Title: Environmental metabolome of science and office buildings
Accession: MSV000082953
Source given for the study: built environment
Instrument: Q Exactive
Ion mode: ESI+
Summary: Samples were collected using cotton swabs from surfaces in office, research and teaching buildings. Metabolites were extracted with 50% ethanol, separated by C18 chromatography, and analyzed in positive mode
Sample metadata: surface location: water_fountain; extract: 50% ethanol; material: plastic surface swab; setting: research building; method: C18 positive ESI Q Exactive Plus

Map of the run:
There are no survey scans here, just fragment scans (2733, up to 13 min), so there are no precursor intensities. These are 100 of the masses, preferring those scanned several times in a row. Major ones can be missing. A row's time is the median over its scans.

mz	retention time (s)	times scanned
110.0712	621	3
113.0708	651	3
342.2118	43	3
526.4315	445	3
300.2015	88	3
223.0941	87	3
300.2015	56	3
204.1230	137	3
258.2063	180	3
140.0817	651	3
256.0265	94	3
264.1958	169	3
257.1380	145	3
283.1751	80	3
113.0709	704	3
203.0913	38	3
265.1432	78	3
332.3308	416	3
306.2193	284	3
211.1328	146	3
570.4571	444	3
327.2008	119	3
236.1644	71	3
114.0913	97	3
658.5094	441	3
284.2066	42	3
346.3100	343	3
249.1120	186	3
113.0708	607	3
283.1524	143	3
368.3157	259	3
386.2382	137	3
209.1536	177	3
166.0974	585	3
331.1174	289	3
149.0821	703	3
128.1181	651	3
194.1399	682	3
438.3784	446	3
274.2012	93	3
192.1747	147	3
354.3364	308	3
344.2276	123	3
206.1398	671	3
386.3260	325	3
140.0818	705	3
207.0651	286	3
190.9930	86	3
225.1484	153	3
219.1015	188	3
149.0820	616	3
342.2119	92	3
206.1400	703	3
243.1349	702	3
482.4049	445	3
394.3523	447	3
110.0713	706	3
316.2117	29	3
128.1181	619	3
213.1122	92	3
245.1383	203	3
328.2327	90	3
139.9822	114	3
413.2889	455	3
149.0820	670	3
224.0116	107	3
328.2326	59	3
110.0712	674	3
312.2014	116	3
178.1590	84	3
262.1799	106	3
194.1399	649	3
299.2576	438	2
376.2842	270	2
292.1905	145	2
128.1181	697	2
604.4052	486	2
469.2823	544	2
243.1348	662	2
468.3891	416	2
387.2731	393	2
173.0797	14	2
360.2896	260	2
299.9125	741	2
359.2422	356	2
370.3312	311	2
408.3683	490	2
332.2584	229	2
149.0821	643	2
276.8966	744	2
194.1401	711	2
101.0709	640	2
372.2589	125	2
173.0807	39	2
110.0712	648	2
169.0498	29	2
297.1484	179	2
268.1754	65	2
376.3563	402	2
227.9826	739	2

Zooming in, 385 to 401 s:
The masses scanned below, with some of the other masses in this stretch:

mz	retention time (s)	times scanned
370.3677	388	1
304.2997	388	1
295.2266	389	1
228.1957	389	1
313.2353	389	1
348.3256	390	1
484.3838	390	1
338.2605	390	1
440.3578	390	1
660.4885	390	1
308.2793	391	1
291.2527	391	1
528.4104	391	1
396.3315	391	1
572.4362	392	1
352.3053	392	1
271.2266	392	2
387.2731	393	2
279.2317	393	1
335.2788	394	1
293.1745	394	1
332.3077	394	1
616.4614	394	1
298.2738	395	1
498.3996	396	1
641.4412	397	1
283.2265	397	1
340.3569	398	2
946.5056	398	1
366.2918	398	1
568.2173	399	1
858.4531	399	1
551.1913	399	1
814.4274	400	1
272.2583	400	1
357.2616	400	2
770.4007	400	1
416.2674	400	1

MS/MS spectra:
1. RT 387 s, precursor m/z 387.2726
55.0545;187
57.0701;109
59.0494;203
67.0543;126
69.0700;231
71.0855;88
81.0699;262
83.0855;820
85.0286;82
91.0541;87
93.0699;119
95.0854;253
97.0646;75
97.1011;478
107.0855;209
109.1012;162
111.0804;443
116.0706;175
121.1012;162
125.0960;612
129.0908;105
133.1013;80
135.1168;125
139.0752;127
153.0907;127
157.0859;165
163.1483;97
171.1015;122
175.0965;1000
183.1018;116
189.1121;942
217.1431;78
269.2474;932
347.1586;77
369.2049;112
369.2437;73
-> Ion C21H39O6+, likely [M+H]+ of C21H38O6; structure open.
Peak assignments:
  55.0545 C4H7+
  57.0701 C4H9+
  59.0494 C3H7O+
  67.0543 C5H7+
  69.0700 C5H9+
  71.0855 C5H11+
  81.0699 C6H9+
  83.0855 C6H11+
  85.0286 C4H5O2+
  91.0541 C7H7+
  93.0699 C7H9+
  95.0854 C7H11+
  97.0646 C6H9O+
  97.1011 C7H13+
  107.0855 C8H11+
  109.1012 C8H13+
  111.0804 C7H11O+
  121.1012 C9H13+
  125.0960 C8H13O+
  129.0908 C7H13O2+
  133.1013 C10H13+
  135.1168 C10H15+
  139.0752 C8H11O2+
  153.0907 C9H13O2+
  157.0859 C8H13O3+
  163.1483 C12H19+
  171.1015 C9H15O3+
  175.0965 C8H15O4+
  183.1018 C10H15O3+
  189.1121 C9H17O4+ (loss of C12H22O2)
  217.1431 C11H21O4+ (loss of C10H18O2)
  269.2474 C17H33O2+ (loss of C4H6O4)

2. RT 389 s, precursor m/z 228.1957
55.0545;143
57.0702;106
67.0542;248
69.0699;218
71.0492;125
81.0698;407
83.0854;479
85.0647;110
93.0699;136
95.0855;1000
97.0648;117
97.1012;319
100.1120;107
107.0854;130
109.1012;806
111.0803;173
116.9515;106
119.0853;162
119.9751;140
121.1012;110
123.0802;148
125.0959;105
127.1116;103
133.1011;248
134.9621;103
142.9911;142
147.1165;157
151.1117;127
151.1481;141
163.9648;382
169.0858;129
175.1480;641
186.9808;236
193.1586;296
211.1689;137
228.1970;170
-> Ion formula C13H26NO2+; adduct and structure open. Class: Fatty Acyls.
Peak assignments:
  55.0545 C4H7+ (loss of C9H19NO2)
  57.0702 C4H9+ (loss of C9H17NO2)
  67.0542 C5H7+ (loss of C8H19NO2)
  69.0699 C5H9+ (loss of C8H17NO2)
  71.0492 C4H7O+ (loss of C9H19NO)
  81.0698 C6H9+ (loss of C7H17NO2)
  83.0854 C6H11+ (loss of C7H15NO2)
  85.0647 C5H9O+ (loss of C8H17NO)
  93.0699 C7H9+
  95.0855 C7H11+ (loss of C6H15NO2)
  97.0648 C6H9O+ (loss of C7H17NO)
  97.1012 C7H13+ (loss of C6H13NO2)
  100.1120 C6H14N+ (loss of C7H12O2)
  107.0854 C8H11+
  109.1012 C8H13+ (loss of C5H13NO2)
  111.0803 C7H11O+ (loss of C6H15NO)
  119.0853 C9H11+
  121.1012 C9H13+
  123.0802 C8H11O+
  125.0959 C8H13O+ (loss of C5H13NO)
  127.1116 C8H15O+ (loss of C5H11NO)
  133.1011 C10H13+
  147.1165 C11H15+
  151.1117 C10H15O+
  151.1481 C11H19+ (loss of C2H7NO2)
  175.1480 C13H19+ (loss of 2 H2O + NH3)
  193.1586 C13H21O+ (loss of H2O + NH3)
  211.1689 C13H23O2+ (loss of NH3)
  228.1970 precursor

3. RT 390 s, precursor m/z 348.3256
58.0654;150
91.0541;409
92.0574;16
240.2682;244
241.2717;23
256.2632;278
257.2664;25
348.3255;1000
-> Ion formula C23H42NO+; adduct and structure open. Class: Benzene and substituted derivatives.
Peak assignments:
  58.0654 C3H8N+
  91.0541 C7H7+
  240.2682 C16H34N+ (loss of C7H8O)
  256.2632 C16H34NO+ (loss of C7H8)
  348.3255 precursor

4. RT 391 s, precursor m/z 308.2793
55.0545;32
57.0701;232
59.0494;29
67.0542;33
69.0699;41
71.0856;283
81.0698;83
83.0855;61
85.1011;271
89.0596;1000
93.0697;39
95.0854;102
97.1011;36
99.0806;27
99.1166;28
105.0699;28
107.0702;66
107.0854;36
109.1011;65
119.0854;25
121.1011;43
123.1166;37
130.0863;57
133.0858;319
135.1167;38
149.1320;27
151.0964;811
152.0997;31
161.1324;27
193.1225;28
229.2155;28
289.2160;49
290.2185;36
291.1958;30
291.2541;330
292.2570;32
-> [M+NH4]+ of C16H34O4; a weak lead is 2-[2-(2-decoxyethoxy)ethoxy]ethanol, CCCCCCCCCCOCCOCCOCCO or something close to it. Class: Organooxygen compounds.
Peak assignments:
  57.0701 C4H9+
  69.0699 C5H9+
  71.0856 C5H11+
  81.0698 C6H9+
  83.0855 C6H11+
  85.1011 C6H13+
  95.0854 C7H11+
  107.0702 C4H11O3+
  109.1011 C8H13+
  121.1011 C9H13+
  151.0964 C6H15O4+ (loss of C10H23N)

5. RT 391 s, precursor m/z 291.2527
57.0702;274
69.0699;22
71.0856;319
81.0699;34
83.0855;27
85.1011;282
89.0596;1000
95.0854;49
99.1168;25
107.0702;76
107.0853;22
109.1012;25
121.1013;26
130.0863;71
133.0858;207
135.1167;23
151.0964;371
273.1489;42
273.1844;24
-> Elutes with scan 4, and together they fit one molecule, C16H34O4, as [M+NH4]+ there and [M+H]+ here. Likely 2-[2-(2-decoxyethoxy)ethoxy]ethanol, CCCCCCCCCCOCCOCCOCCO or a close isomer (C16H34O4, [M+H]+). Class: Organooxygen compounds.
Peak assignments:
  57.0702 C4H9+
  71.0856 C5H11+
  85.1011 C6H13+
  95.0854 C7H11+
  107.0702 C4H11O3+ (loss of C12H24O)
  151.0964 C6H15O4+ (loss of C10H20)

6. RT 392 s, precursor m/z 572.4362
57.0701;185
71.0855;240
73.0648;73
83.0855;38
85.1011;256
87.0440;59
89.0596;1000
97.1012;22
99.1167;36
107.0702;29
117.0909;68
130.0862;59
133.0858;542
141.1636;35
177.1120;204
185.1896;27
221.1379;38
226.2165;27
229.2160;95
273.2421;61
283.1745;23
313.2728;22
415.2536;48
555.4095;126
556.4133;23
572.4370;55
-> Ion formula C28H62NO10+; adduct and structure open. Class: Organooxygen compounds.
Peak assignments:
  57.0701 C4H9+
  71.0855 C5H11+
  73.0648 C4H9O+
  85.1011 C6H13+
  87.0440 C4H7O2+
  89.0596 C4H9O2+
  117.0909 C6H13O2+
  133.0858 C6H13O3+
  177.1120 C8H17O4+
  229.2160 C14H29O2+
  273.2421 C16H33O3+
  415.2536 C18H39O10+ (loss of C10H23N)
  555.4095 C28H59O10+ (loss of NH3)
  572.4370 precursor

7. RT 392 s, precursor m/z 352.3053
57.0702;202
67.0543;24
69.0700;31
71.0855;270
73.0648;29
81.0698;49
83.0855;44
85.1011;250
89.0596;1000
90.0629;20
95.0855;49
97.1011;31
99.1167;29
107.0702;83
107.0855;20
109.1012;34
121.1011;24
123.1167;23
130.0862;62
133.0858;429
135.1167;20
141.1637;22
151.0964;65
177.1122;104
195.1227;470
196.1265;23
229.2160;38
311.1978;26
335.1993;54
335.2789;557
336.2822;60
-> Ion C18H42NO5+, likely [M+NH4]+ of C18H38O5; structure open. Class: Organooxygen compounds.
Peak assignments:
  57.0702 C4H9+
  71.0855 C5H11+
  81.0698 C6H9+
  83.0855 C6H11+
  85.1011 C6H13+
  95.0855 C7H11+
  107.0702 C4H11O3+
  151.0964 C6H15O4+
  195.1227 C8H19O5+ (loss of C10H23N)
  335.2789 C18H39O5+ (loss of NH3)
Chance of each structure for C18H38O5 [M+NH4]+:
  2-[2-[2-(2-decoxyethoxy)ethoxy]ethoxy]ethanol, CCCCCCCCCCOCCOCCOCCOCCO 37%
  2-[2-[2-[2-(8-methylnonoxy)ethoxy]ethoxy]ethoxy]ethanol, CC(C)CCCCCCCOCCOCCOCCOCCO 5%
  something else 58%

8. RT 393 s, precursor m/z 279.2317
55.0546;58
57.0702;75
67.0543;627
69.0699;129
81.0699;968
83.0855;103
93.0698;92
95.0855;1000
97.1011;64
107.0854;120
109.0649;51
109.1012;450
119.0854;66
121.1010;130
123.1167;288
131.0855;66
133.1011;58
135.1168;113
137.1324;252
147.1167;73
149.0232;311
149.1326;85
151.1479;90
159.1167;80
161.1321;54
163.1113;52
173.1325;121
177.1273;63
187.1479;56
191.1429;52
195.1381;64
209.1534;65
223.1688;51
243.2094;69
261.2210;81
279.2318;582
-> Ion formula C18H31O2+; adduct and structure open. Class: Fatty Acyls.
Peak assignments:
  55.0546 C4H7+
  57.0702 C4H9+
  67.0543 C5H7+
  69.0699 C5H9+
  81.0699 C6H9+ (loss of C12H22O2)
  83.0855 C6H11+ (loss of C12H20O2)
  93.0698 C7H9+ (loss of C11H22O2)
  95.0855 C7H11+ (loss of C11H20O2)
  97.1011 C7H13+ (loss of C11H18O2)
  107.0854 C8H11+ (loss of C10H20O2)
  109.0649 C7H9O+ (loss of C11H22O)
  109.1012 C8H13+ (loss of C10H18O2)
  119.0854 C9H11+ (loss of C9H20O2)
  121.1010 C9H13+ (loss of C9H18O2)
  123.1167 C9H15+ (loss of C9H16O2)
  131.0855 C10H11+
  133.1011 C10H13+ (loss of C8H18O2)
  135.1168 C10H15+ (loss of C8H16O2)
  137.1324 C10H17+ (loss of C8H14O2)
  147.1167 C11H15+ (loss of C7H16O2)
  149.1326 C11H17+ (loss of C7H14O2)
  151.1479 C11H19+ (loss of C7H12O2)
  161.1321 C12H17+ (loss of C6H14O2)
  163.1113 C11H15O+ (loss of C7H16O)
  177.1273 C12H17O+ (loss of C6H14O)
  191.1429 C13H19O+ (loss of C5H12O)
  195.1381 C12H19O2+ (loss of C6H12)
  209.1534 C13H21O2+ (loss of C5H10)
  223.1688 C14H23O2+ (loss of C4H8)
  261.2210 C18H29O+ (loss of H2O)
  279.2318 precursor

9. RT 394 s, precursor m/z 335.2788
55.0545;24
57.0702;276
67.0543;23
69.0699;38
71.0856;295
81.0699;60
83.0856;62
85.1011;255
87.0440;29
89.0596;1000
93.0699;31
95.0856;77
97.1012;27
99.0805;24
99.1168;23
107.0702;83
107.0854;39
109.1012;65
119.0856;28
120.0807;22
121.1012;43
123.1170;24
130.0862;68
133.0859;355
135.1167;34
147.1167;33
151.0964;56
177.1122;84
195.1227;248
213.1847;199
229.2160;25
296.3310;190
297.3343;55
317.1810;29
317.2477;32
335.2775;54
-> Elutes with scan 7, and together they fit one molecule, C18H38O5, as [M+NH4]+ there and [M+H]+ here. The ion is then C18H39O5+.
Peak assignments:
  57.0702 C4H9+
  71.0856 C5H11+
  81.0699 C6H9+
  83.0856 C6H11+
  85.1011 C6H13+
  95.0856 C7H11+
  107.0702 C4H11O3+
  109.1012 C8H13+
  121.1012 C9H13+
  151.0964 C6H15O4+ (loss of C12H24O)
  195.1227 C8H19O5+ (loss of C10H20)
  335.2775 precursor
Chance of each structure for C18H38O5 [M+H]+:
  2-[2-[2-(2-decoxyethoxy)ethoxy]ethoxy]ethanol, CCCCCCCCCCOCCOCCOCCOCCO 41%
  something else 59%

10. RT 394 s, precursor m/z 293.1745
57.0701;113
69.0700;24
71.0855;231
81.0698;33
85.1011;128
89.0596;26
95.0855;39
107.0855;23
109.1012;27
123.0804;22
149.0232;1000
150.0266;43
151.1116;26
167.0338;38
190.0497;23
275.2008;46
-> Ion C17H25O4+, likely [M+H]+ of C17H24O4; structure open. Class: Benzene and substituted derivatives.
Peak assignments:
  57.0701 C4H9+
  71.0855 C5H11+
  85.1011 C6H13+
  149.0232 C8H5O3+ (loss of C9H20O)

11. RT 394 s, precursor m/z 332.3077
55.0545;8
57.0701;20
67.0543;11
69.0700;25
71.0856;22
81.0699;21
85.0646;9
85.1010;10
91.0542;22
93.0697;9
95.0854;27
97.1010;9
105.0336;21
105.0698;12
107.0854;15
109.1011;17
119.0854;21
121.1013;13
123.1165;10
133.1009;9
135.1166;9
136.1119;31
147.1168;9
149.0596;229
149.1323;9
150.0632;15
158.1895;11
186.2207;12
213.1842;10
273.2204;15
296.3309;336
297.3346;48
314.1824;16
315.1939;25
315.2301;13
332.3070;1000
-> Best ion formula, uncertain: C20H43ClN+.
Peak assignments:
  57.0701 C4H9+
  69.0700 C5H9+
  71.0856 C5H11+
  296.3309 C20H42N+ (loss of HCl)
  332.3070 precursor

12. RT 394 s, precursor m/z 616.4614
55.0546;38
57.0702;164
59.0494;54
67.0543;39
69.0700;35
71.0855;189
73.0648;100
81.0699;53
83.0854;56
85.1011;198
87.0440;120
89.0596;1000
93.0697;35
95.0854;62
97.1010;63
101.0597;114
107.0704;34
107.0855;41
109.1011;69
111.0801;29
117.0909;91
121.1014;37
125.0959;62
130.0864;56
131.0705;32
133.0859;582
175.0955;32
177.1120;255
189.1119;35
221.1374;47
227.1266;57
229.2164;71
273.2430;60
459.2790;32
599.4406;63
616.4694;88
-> Ion formula C30H66NO11+; adduct and structure open. Class: Organooxygen compounds.
Peak assignments:
  57.0702 C4H9+
  59.0494 C3H7O+
  71.0855 C5H11+
  73.0648 C4H9O+
  81.0699 C6H9+
  83.0854 C6H11+
  85.1011 C6H13+
  87.0440 C4H7O2+
  89.0596 C4H9O2+
  95.0854 C7H11+
  97.1010 C7H13+
  101.0597 C5H9O2+
  107.0855 C8H11+
  109.1011 C8H13+
  117.0909 C6H13O2+
  125.0959 C8H13O+
  133.0859 C6H13O3+
  177.1120 C8H17O4+
  221.1374 C10H21O5+
  229.2164 C14H29O2+
  273.2430 C16H33O3+
  616.4694 precursor

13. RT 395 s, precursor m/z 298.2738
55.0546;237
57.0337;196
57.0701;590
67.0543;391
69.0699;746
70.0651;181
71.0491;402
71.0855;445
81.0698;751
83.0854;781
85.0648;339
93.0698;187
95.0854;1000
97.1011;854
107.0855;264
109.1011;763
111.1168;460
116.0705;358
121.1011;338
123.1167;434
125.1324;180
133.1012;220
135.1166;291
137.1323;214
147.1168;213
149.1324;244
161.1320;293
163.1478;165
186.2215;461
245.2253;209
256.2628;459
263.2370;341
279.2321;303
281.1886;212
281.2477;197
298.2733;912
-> Ion formula C18H36NO2+; adduct and structure open.
Peak assignments:
  55.0546 C4H7+
  57.0337 C3H5O+
  57.0701 C4H9+
  67.0543 C5H7+
  69.0699 C5H9+
  70.0651 C4H8N+
  71.0491 C4H7O+
  71.0855 C5H11+
  81.0698 C6H9+
  83.0854 C6H11+
  85.0648 C5H9O+
  93.0698 C7H9+
  95.0854 C7H11+
  97.1011 C7H13+
  107.0855 C8H11+
  109.1011 C8H13+ (loss of C10H23NO2)
  111.1168 C8H15+ (loss of C10H21NO2)
  116.0705 C5H10NO2+ (loss of C13H26)
  121.1011 C9H13+
  123.1167 C9H15+ (loss of C9H21NO2)
  125.1324 C9H17+ (loss of C9H19NO2)
  133.1012 C10H13+
  135.1166 C10H15+
  137.1323 C10H17+ (loss of C8H19NO2)
  147.1168 C11H15+
  149.1324 C11H17+
  161.1320 C12H17+
  163.1478 C12H19+
  186.2215 C12H28N+ (loss of C6H8O2)
  245.2253 C18H29+ (loss of 2 H2O + NH3)
  256.2628 C16H34NO+ (loss of C2H2O)
  263.2370 C18H31O+ (loss of H2O + NH3)
  281.2477 C18H33O2+ (loss of NH3)
  298.2733 precursor

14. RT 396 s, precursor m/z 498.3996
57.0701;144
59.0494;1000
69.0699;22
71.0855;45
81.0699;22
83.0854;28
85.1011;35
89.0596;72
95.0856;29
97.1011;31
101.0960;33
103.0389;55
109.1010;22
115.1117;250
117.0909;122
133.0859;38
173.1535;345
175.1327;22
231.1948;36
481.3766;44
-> Ion C25H56NO8+, likely [M+NH4]+ of C25H52O8; structure open. Class: Organooxygen compounds.
Peak assignments:
  57.0701 C4H9+
  59.0494 C3H7O+
  71.0855 C5H11+
  89.0596 C4H9O2+
  103.0389 C4H7O3+
  115.1117 C7H15O+
  117.0909 C6H13O2+
  173.1535 C10H21O2+
Chance of each structure for C25H52O8 [M+NH4]+:
  CCCCOCC(C)OCC(C)OCC(C)OCC(C)OCC(C)OCC(C)OCC(C)O 36%
  CCCCOC(C)COC(C)COC(C)COC(C)COC(C)COC(C)COC(C)CO 7%
  CCC(C)OCC(C)OCC(C)OCC(C)OCC(C)OCC(C)OCC(C)OCC(C)O 5%
  CC(C)COC(C)COC(C)COC(C)COC(C)COC(C)COC(C)COC(C)CO 4%
  something else 48%

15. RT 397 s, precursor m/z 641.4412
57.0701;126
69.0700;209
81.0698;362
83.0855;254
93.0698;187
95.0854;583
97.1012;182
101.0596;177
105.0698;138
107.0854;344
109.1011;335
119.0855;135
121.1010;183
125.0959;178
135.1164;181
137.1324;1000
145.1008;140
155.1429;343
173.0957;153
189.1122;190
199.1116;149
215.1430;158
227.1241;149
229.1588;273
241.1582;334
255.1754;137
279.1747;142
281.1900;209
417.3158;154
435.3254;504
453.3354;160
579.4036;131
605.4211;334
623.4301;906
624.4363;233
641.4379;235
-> Best ion formula, uncertain: C39H61O7+. This ion alone may not settle the call.
Peak assignments:
  57.0701 C4H9+
  69.0700 C5H9+
  81.0698 C6H9+
  83.0855 C6H11+
  93.0698 C7H9+
  95.0854 C7H11+
  97.1012 C7H13+
  101.0596 C5H9O2+
  105.0698 C8H9+
  107.0854 C8H11+
  109.1011 C8H13+
  119.0855 C9H11+
  121.1010 C9H13+
  125.0959 C8H13O+
  135.1164 C10H15+
  137.1324 C10H17+
  145.1008 C11H13+
  155.1429 C10H19O+
  173.0957 C12H13O+
  189.1122 C9H17O4+
  199.1116 C14H15O+
  215.1430 C15H19O+
  229.1588 C16H21O+
  241.1582 C17H21O+
  279.1747 C20H23O+
  281.1900 C20H25O+
  417.3158 C30H41O+
  435.3254 C30H43O2+
  453.3354 C30H45O3+ (loss of C9H16O4)
  579.4036 C37H55O5+ (loss of C2H6O2)
  605.4211 C39H57O5+ (loss of 2 H2O)
  623.4301 C39H59O6+ (loss of H2O)
  641.4379 precursor

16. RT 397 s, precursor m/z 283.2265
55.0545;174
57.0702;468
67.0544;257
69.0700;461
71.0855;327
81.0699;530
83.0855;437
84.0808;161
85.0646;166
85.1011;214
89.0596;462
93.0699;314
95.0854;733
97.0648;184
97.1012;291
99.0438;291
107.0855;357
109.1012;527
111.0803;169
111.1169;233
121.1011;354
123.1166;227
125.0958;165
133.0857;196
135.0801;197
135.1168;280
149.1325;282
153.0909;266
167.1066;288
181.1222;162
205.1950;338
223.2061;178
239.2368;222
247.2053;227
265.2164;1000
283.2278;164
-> Precursor loses H2O to 265.2164, 2 H2O to 247.2053, CO2 to 239.2368, C2H4O2 to 223.2061. By mass alone: 149.1325 C11H17+, 135.1168 C10H15+, 133.0857 C6H13O3+, 125.0958 C8H13O+, 123.1166 C9H15+, 121.1011 C9H13+, 111.1169 C8H15+, 111.0803 C7H11O+, 109.1012 C8H13+, 107.0855 C8H11+, 99.0438 C5H7O2+, 97.1012 C7H13+, 97.0648 C6H9O+, 95.0854 C7H11+, 93.0699 C7H9+, 89.0596 C4H9O2+, 85.1011 C6H13+, 85.0646 C5H9O+, 83.0855 C6H11+, 81.0699 C6H9+, 71.0855 C5H11+, 69.0700 C5H9+, 67.0544 C5H7+, 57.0702 C4H9+, 55.0545 C4H7+. No formula scored well. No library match.

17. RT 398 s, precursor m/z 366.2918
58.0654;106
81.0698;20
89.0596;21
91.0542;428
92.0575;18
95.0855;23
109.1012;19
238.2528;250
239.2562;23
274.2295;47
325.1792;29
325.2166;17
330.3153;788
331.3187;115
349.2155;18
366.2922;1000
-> Ion C23H41ClN+, likely [M+H]+ of C23H40ClN; structure open. Class: Benzene and substituted derivatives.
Peak assignments:
  58.0654 C3H8N+
  91.0542 C7H7+
  238.2528 C16H32N+ (loss of C7H9Cl)
  274.2295 C16H33ClN+ (loss of C7H8)
  330.3153 C23H40N+ (loss of HCl)
  366.2922 precursor

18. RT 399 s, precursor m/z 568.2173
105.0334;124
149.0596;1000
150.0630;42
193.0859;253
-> Ion C30H34NO10+, likely [M+NH4]+ of C30H30O10; structure open.
Peak assignments:
  105.0334 C7H5O+
  149.0596 C9H9O2+
  193.0859 C11H13O3+
Chance of each structure for C30H30O10 [M+NH4]+:
  O=C(OCCOCCOC(=O)c1ccccc1C(=O)OCCOCCOC(=O)c1ccccc1)c1ccccc1 (in silico) 19%
  something else 81%

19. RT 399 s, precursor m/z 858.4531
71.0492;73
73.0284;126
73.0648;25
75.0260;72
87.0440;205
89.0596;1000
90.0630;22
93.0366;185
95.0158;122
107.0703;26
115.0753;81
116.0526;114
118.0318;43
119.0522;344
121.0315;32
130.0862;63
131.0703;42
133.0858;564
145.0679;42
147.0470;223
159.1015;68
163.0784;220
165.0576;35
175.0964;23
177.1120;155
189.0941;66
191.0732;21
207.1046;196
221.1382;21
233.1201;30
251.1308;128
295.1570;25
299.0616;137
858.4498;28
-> By mass alone: 159.1015 C8H15O3+, 133.0858 C6H13O3+, 130.0862 C6H12NO2+, 115.0753 C6H11O2+, 89.0596 C4H9O2+, 87.0440 C4H7O2+, 73.0284 C3H5O2+, 71.0492 C4H7O+. No formula scored well. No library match.

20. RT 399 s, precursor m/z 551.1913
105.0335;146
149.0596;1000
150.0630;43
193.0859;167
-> Elutes with scan 18, and the two masses fit one molecule, C30H30O10, as [M+NH4]+ there and [M+H]+ here. That would make the ion C30H31O10+.
Peak assignments:
  105.0335 C7H5O+
  149.0596 C9H9O2+
  193.0859 C11H13O3+

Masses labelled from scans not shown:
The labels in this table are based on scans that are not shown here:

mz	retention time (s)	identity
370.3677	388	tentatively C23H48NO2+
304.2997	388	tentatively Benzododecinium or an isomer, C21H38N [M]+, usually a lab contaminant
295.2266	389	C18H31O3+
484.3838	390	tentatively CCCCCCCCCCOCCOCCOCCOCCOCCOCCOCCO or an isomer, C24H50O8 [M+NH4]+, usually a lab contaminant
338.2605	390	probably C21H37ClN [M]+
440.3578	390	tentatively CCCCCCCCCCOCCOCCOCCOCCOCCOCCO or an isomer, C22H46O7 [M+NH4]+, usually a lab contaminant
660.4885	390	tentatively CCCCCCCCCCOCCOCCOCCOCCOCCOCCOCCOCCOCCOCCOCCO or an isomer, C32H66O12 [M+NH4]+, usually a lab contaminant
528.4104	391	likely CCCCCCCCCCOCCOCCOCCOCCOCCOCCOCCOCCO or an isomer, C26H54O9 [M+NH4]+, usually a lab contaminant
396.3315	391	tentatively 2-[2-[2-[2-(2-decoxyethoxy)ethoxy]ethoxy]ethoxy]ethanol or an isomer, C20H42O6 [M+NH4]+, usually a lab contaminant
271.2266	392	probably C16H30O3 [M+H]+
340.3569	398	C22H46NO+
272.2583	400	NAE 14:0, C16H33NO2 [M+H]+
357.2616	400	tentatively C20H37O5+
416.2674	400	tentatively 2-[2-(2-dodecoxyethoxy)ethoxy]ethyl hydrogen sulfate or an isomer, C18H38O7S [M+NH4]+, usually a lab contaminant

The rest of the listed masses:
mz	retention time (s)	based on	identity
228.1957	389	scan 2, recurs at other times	C13H26NO2+ (perhaps background, or a peak's tail)
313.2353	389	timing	probably [M+Na]+ of the molecule that gives 291.2527 (likely 2-[2-(2-decoxyethoxy)ethoxy]ethanol or an isomer), usually a lab contaminant
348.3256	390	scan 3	C23H42NO+
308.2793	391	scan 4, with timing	probably [M+NH4]+ of the molecule that gives 291.2527 (likely 2-[2-(2-decoxyethoxy)ethoxy]ethanol or an isomer), usually a lab contaminant
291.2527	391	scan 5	likely 2-[2-(2-decoxyethoxy)ethoxy]ethanol or an isomer, C16H34O4 [M+H]+, usually a lab contaminant
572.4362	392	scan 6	C28H62NO10+, in a PEG-type series, so probably a contaminant
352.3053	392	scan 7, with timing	probably [M+NH4]+ of the molecule that gives 335.2788 (C18H38O5)
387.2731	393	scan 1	probably C21H38O6 [M+H]+
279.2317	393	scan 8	C18H31O2+
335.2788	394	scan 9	probably C18H38O5 [M+H]+
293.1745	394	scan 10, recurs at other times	probably C17H24O4 [M+H]+ (perhaps background, or a peak's tail)
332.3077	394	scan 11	tentatively C20H43ClN+
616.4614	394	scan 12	C30H66NO11+, in a PEG-type series, so probably a contaminant
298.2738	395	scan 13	C18H36NO2+
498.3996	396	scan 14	probably C25H52O8 [M+NH4]+, in a PEG-type series, so probably a contaminant
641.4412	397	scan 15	tentatively C39H61O7+
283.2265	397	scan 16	unassigned
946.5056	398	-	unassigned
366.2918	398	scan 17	probably C23H40ClN [M+H]+
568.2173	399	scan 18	probably C30H30O10 [M+NH4]+
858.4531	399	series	probably an ethoxylated polymer, one of a series 44.026 Da apart in neutral mass
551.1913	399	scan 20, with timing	probably [M+H]+ of the molecule that gives 568.2173 (C30H30O10)
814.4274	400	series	probably an ethoxylated polymer, one of a series 44.026 Da apart in neutral mass
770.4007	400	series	probably an ethoxylated polymer, one of a series 44.026 Da apart in neutral mass

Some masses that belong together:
- At 391 s, 3 masses probably come from one molecule, likely 2-[2-(2-decoxyethoxy)ethoxy]ethanol or an isomer (C16H34O4), usually a lab contaminant: 291.2527 [M+H]+, 313.2353 [M+Na]+ and 308.2793 [M+NH4]+.
- At 394 s, 2 masses probably come from one molecule, C18H38O5: 335.2788 [M+H]+ and 352.3053 [M+NH4]+.
- At 399 s, 2 masses probably come from one molecule, C30H30O10: 568.2173 [M+NH4]+ and 551.1913 [M+H]+.